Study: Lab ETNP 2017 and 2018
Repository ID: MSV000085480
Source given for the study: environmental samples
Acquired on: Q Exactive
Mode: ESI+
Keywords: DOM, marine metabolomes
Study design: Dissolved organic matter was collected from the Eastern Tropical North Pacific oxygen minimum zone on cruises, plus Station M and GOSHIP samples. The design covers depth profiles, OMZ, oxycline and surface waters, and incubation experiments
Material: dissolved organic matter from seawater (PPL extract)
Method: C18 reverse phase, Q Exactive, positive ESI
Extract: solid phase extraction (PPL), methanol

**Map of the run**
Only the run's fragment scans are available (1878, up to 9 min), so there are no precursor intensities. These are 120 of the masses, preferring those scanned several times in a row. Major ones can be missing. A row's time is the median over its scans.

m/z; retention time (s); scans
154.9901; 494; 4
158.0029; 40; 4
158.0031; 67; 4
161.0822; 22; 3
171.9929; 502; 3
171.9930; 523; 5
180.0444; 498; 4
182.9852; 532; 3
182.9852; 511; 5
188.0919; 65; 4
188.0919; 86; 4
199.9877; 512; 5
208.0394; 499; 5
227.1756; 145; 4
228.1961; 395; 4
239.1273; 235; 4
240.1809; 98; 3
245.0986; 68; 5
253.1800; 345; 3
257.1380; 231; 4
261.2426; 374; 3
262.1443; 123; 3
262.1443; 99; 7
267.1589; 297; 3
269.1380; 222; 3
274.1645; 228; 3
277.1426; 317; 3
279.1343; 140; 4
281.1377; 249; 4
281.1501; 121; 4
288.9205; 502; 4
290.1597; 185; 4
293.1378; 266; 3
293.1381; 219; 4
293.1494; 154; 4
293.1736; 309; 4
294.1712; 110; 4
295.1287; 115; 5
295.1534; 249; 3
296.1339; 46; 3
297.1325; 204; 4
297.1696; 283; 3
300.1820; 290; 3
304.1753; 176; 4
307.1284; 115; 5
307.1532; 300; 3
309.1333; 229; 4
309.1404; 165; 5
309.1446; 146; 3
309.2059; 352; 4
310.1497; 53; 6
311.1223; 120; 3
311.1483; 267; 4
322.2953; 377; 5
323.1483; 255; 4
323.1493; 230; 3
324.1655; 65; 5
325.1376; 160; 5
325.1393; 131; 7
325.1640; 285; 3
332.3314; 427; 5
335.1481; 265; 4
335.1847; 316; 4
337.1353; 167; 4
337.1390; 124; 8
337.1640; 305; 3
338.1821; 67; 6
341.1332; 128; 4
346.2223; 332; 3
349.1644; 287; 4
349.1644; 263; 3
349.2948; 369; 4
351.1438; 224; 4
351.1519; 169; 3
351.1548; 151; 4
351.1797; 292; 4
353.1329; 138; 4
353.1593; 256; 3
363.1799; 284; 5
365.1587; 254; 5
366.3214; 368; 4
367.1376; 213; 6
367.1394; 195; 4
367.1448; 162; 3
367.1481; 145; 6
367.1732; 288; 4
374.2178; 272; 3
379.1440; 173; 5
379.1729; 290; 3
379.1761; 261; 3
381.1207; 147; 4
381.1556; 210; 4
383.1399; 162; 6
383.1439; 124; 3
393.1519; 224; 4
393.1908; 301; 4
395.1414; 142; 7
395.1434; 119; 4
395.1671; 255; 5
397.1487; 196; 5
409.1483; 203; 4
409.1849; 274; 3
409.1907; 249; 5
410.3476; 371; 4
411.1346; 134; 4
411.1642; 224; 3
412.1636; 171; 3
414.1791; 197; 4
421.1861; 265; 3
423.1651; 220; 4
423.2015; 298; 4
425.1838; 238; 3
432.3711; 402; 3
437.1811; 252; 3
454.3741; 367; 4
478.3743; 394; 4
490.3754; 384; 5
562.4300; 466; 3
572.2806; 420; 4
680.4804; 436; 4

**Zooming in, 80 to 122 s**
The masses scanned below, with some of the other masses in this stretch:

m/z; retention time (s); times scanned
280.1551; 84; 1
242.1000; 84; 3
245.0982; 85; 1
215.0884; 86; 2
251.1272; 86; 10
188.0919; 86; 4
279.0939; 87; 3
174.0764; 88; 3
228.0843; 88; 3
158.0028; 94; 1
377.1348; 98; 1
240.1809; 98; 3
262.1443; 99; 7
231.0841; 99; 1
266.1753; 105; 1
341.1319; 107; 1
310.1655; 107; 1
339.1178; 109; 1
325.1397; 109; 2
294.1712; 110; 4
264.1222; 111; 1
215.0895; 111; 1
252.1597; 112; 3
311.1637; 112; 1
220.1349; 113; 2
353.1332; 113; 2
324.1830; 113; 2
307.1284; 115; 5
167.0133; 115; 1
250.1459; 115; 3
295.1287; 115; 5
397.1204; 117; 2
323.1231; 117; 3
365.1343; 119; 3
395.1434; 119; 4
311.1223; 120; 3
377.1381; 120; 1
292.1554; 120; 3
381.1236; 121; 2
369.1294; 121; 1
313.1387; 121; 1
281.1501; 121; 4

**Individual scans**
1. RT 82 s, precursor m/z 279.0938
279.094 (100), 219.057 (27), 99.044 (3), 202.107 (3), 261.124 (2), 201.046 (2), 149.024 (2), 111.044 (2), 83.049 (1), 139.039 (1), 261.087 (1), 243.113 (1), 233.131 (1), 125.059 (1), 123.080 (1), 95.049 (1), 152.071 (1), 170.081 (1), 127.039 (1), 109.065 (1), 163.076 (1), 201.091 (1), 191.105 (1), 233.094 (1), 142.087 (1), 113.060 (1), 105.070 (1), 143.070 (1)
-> Tentative composition C18H16OP+.

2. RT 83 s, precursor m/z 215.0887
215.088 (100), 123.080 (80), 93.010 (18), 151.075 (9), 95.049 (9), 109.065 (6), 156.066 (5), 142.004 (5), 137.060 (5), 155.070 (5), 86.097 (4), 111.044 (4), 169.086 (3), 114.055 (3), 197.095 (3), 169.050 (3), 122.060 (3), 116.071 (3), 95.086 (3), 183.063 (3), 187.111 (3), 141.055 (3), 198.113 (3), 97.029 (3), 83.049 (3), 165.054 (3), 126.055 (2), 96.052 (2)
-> Tentative composition C8H16NaO5+. The call may need more than this one scan.
Assigned peaks:
- 95.049 = C6H7O+
- 109.065 = C7H9O+
- 111.044 = C6H7O2+
- 137.060 = C8H9O2+
- 155.070 = C8H11O3+
- 215.088 = C8H16NaO5+ (precursor)

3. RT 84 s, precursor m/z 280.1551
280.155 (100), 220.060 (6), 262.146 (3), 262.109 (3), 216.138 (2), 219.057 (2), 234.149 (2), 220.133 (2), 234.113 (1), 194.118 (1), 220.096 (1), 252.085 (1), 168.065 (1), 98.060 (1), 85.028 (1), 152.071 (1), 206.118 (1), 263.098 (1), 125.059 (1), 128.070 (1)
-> Tentative composition C15H22NO4+.

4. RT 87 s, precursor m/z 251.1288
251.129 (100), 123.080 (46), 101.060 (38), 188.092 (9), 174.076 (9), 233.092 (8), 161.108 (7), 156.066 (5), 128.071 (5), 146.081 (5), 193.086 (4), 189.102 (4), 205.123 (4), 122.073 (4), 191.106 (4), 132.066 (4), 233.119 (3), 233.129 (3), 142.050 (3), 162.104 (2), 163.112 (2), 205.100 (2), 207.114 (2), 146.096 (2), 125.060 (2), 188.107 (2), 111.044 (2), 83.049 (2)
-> Likely formula C14H18O4 ([M+H]+, ion C14H19O4+).
Assigned peaks:
- 101.060 = C5H9O2+
- 191.106 = C12H15O2+ loss of C2H4O2
- 193.086 = C11H13O3+ loss of C3H6O
- 205.123 = C13H17O2+ loss of CH2O2
- 251.129 = C14H19O4+ (precursor)

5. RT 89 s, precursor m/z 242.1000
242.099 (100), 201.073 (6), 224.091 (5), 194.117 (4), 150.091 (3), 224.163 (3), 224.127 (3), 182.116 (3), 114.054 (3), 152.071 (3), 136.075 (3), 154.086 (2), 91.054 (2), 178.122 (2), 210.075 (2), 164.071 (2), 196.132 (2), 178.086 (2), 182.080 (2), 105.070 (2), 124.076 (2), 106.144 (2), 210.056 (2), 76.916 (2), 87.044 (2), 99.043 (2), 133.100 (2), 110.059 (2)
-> Tentative composition C9H17NNaO5+. This scan alone may not settle the call.
Assigned peaks:
- 87.044 = C4H7O2+
- 91.054 = C7H7+
- 99.043 = C5H7O2+
- 105.070 = C8H9+
- 110.059 = C6H8NO+
- 114.054 = C5H8NO2+
- 124.076 = C7H10NO+
- 136.075 = C8H10NO+
- 150.091 = C9H12NO+
- 152.071 = C8H10NO2+
- 154.086 = C8H12NO2+
- 164.071 = C9H10NO2+
- 201.073 = C7H14NaO5+ loss of C2H3N
- 210.075 = C8H13NNaO4+ loss of CH4O
- 242.099 = C9H17NNaO5+ (precursor)

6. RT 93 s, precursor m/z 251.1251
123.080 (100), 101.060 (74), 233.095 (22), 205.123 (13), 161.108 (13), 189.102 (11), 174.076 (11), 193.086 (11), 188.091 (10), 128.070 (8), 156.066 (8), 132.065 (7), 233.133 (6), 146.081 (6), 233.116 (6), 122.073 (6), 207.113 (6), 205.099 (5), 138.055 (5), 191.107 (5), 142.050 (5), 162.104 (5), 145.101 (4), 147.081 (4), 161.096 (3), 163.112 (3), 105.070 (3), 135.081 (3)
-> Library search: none. Tentative formulas, best first: C10H15N6O2+, score 0.09. Fragments with one fitting formula: 161.108 C10H13N2+, 146.081 C6H12NO3+, 132.065 C5H10NO3+, 128.070 C6H10NO2+, 101.060 C5H9O2+.

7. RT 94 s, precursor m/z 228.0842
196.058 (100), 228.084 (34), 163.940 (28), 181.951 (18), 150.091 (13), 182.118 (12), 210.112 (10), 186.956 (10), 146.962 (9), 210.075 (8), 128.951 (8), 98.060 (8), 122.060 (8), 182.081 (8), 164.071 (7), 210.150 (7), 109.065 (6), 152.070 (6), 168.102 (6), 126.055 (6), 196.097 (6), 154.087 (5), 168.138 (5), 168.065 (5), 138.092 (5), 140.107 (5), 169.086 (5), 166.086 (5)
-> Likely formula C8H15NO5 ([M+Na]+, ion C8H15NNaO5+).
Assigned peaks:
- 98.060 = C5H8NO+
- 109.065 = C7H9O+
- 122.060 = C7H8NO+
- 126.055 = C6H8NO2+
- 152.070 = C8H10NO2+
- 154.087 = C8H12NO2+
- 168.065 = C8H10NO3+
- 196.058 = C7H11NNaO4+ loss of CH4O
- 228.084 = C8H15NNaO5+ (precursor)

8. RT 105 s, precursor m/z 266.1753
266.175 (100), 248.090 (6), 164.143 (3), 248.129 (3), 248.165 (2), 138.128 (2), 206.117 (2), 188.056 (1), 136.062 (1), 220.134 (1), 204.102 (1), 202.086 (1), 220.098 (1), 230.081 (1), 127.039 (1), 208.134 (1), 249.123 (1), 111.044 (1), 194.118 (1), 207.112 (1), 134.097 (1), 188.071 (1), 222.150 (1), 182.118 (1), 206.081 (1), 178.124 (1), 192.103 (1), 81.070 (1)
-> Tentative composition C15H24NO3+. This scan alone may not settle the call.

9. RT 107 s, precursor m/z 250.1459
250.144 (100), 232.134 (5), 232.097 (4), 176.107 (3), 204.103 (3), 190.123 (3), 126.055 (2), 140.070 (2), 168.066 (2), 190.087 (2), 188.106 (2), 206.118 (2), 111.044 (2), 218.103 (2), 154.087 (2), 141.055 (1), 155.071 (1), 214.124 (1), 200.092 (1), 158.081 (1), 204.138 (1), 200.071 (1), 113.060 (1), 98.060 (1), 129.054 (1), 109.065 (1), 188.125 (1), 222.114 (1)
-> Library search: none. No formula scored well. Precursor loses C2H4 to 222.114, 2 H2O to 214.124. Fragments with one fitting formula: 168.066 C8H10NO3+, 155.071 C8H11O3+, 154.087 C8H12NO2+, 141.055 C7H9O3+, 113.060 C6H9O2+.

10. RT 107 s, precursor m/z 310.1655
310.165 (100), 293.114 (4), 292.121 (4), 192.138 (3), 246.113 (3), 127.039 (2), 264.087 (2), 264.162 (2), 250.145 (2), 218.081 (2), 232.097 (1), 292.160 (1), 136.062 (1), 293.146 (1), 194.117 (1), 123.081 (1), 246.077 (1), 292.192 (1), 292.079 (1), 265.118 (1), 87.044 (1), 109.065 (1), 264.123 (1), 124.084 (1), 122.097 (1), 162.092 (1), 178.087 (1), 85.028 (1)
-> Tentative composition C16H24NO5+. Another ion of the same compound would help confirm this.

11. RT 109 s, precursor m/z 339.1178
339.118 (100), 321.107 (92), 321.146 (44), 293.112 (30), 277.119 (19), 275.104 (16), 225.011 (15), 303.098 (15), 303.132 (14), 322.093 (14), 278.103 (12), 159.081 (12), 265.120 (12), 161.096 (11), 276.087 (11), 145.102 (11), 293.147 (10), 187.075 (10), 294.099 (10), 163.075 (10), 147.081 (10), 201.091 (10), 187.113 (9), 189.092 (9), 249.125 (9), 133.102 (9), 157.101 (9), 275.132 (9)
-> Likely formula C15H18N2O7 ([M+H]+, ion C15H19N2O7+).
Assigned peaks:
- 133.102 = C10H13+
- 147.081 = C10H11O+
- 157.101 = C12H13+
- 159.081 = C11H11O+
- 161.096 = C11H13O+
- 163.075 = C10H11O2+
- 187.075 = C12H11O2+
- 189.092 = C12H13O2+
- 201.091 = C13H13O2+
- 249.125 = C13H17N2O3+ loss of C2H2O4
- 265.120 = C13H17N2O4+ loss of C2H2O3
- 275.104 = C14H15N2O4+ loss of CH2O2 + H2O
- 276.087 = C14H14NO5+ loss of CH5NO2
- 277.119 = C14H17N2O4+ loss of CH2O3
- 278.103 = C14H16NO5+ loss of CH3NO2
- 303.098 = C15H15N2O5+ loss of 2 H2O
- 321.107 = C15H17N2O6+ loss of H2O
- 322.093 = C15H16NO7+ loss of NH3
- 339.118 = C15H19N2O7+ (precursor)

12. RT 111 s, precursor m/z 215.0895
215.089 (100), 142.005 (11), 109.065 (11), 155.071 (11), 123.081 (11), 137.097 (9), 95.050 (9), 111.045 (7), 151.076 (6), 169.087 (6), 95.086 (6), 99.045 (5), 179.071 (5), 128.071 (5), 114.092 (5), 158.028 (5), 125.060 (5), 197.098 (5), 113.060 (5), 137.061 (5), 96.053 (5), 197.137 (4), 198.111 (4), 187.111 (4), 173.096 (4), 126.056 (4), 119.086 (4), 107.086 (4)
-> Tentative composition C8H16NaO5+. The call may need more than this one scan.

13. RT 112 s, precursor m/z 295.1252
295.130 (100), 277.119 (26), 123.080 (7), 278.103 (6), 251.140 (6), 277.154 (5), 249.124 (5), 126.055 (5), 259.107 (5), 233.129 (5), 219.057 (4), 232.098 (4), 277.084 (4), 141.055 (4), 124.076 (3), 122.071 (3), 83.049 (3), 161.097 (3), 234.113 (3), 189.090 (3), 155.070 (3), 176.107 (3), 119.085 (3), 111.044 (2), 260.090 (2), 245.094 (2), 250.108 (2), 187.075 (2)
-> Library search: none. No formula scored well. Fragments with one fitting formula: 141.055 C7H9O3+, 126.055 C6H8NO2+, 124.076 C7H10NO+, 111.044 C6H7O2+, 83.049 C5H7O+.

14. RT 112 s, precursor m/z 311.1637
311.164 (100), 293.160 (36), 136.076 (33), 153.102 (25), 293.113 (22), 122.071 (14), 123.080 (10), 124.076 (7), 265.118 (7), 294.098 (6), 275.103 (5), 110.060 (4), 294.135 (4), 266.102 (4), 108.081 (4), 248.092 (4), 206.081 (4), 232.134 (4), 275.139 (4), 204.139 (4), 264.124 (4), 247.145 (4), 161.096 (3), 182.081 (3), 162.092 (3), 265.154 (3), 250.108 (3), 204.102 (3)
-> Tentative composition C20H23O3+. The call may need more than this one scan.

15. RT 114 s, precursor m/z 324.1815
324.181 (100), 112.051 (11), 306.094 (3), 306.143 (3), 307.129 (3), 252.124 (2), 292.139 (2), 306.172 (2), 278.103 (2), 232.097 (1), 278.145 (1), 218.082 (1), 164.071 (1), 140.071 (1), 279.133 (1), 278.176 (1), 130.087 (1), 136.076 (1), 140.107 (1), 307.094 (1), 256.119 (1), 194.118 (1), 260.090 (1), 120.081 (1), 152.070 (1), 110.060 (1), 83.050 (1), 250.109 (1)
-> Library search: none. No formula scored well. Fragments with one fitting formula: 140.107 C8H14NO+, 140.071 C7H10NO2+, 136.076 C8H10NO+, 130.087 C6H12NO2+, 120.081 C8H10N+, 112.051 C4H6N3O+, 110.060 C6H8NO+, 83.050 C5H7O+.

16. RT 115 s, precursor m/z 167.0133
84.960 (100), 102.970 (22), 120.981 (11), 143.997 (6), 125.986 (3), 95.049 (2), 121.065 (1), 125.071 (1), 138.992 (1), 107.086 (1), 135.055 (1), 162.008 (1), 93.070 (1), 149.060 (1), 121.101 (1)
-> Likely inorganic or metal-containing ion.

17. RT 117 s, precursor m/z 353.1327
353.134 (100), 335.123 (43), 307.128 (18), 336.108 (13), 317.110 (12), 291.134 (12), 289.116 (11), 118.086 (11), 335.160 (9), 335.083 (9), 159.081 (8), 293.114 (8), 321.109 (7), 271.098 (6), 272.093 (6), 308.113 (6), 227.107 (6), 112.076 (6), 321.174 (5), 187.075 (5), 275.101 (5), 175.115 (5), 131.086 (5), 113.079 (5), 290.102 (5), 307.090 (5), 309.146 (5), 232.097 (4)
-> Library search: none. Tentative formulas, best first: C16H21N2O7+, score 0.64. If right, neutral C16H20N2O7, [M+H]+. Under C16H21N2O7+: assigned product ions: 336.108 C16H18NO7+, 335.123 C16H19N2O6+, 321.109 C15H17N2O6+, 309.146 C15H21N2O5+, 308.113 C15H18NO6+, 307.128 C15H19N2O5+, 293.114 C14H17N2O5+, 291.134 C15H19N2O4+, 290.102 C15H16NO5+, 272.093 C15H14NO4+, 232.097 C13H14NO3+, 227.107 C15H15O2+, 187.075 C12H11O2+, 159.081 C11H11O+, 131.086 C10H11+, 118.086 C5H12NO2+, 112.076 C6H10NO+. Precursor loses H2O to 335.123, CH2O2 to 307.128, C2H6O to 307.090, CH2O2 + H2O to 289.116.

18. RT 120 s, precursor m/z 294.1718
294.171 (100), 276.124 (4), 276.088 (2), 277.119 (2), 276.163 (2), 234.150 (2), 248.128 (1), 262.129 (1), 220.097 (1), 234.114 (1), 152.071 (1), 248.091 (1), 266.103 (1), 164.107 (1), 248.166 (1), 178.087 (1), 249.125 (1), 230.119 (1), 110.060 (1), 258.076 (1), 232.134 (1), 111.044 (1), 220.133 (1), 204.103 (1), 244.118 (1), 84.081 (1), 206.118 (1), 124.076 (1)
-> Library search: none. No formula scored well. Precursor loses CH2O2 to 248.166, C2H4O2 to 234.150. Fragments with one fitting formula: 164.107 C10H14NO+, 152.071 C8H10NO2+, 124.076 C7H10NO+, 111.044 C6H7O2+, 110.060 C6H8NO+, 84.081 C5H10N+. Often a marker: 84.081 (lysine or pipecolate immonium); isomers are possible.

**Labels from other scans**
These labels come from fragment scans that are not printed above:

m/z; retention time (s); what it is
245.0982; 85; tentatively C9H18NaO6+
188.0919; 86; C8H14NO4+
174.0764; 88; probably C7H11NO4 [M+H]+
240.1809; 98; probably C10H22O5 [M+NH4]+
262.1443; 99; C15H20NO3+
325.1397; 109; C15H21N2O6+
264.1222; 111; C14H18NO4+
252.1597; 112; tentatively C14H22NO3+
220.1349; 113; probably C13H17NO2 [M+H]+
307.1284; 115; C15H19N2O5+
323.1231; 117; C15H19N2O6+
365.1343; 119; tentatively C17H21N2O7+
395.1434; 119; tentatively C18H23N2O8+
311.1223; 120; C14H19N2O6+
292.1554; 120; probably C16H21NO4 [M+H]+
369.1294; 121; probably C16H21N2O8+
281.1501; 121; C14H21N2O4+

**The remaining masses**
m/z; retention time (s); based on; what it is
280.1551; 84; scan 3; tentatively C15H22NO4+
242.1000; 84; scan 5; tentatively C9H17NNaO5+
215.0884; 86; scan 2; tentatively C8H16NaO5+
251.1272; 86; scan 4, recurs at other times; probably C14H18O4 [M+H]+ (perhaps background, or a peak's tail)
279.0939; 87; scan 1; tentatively C18H16OP+
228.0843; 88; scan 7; probably C8H15NO5 [M+Na]+
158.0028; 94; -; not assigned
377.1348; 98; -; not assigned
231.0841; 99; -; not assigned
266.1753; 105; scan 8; tentatively C15H24NO3+
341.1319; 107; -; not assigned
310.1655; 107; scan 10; tentatively C16H24NO5+
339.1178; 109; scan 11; probably C15H18N2O7 [M+H]+
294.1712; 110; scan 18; not assigned
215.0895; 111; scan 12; tentatively C8H16NaO5+
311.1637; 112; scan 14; tentatively C20H23O3+
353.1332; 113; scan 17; not assigned
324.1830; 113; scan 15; not assigned
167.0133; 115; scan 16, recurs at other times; probably an inorganic or metal-containing ion (perhaps background, or a peak's tail)
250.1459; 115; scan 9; not assigned
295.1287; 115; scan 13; not assigned
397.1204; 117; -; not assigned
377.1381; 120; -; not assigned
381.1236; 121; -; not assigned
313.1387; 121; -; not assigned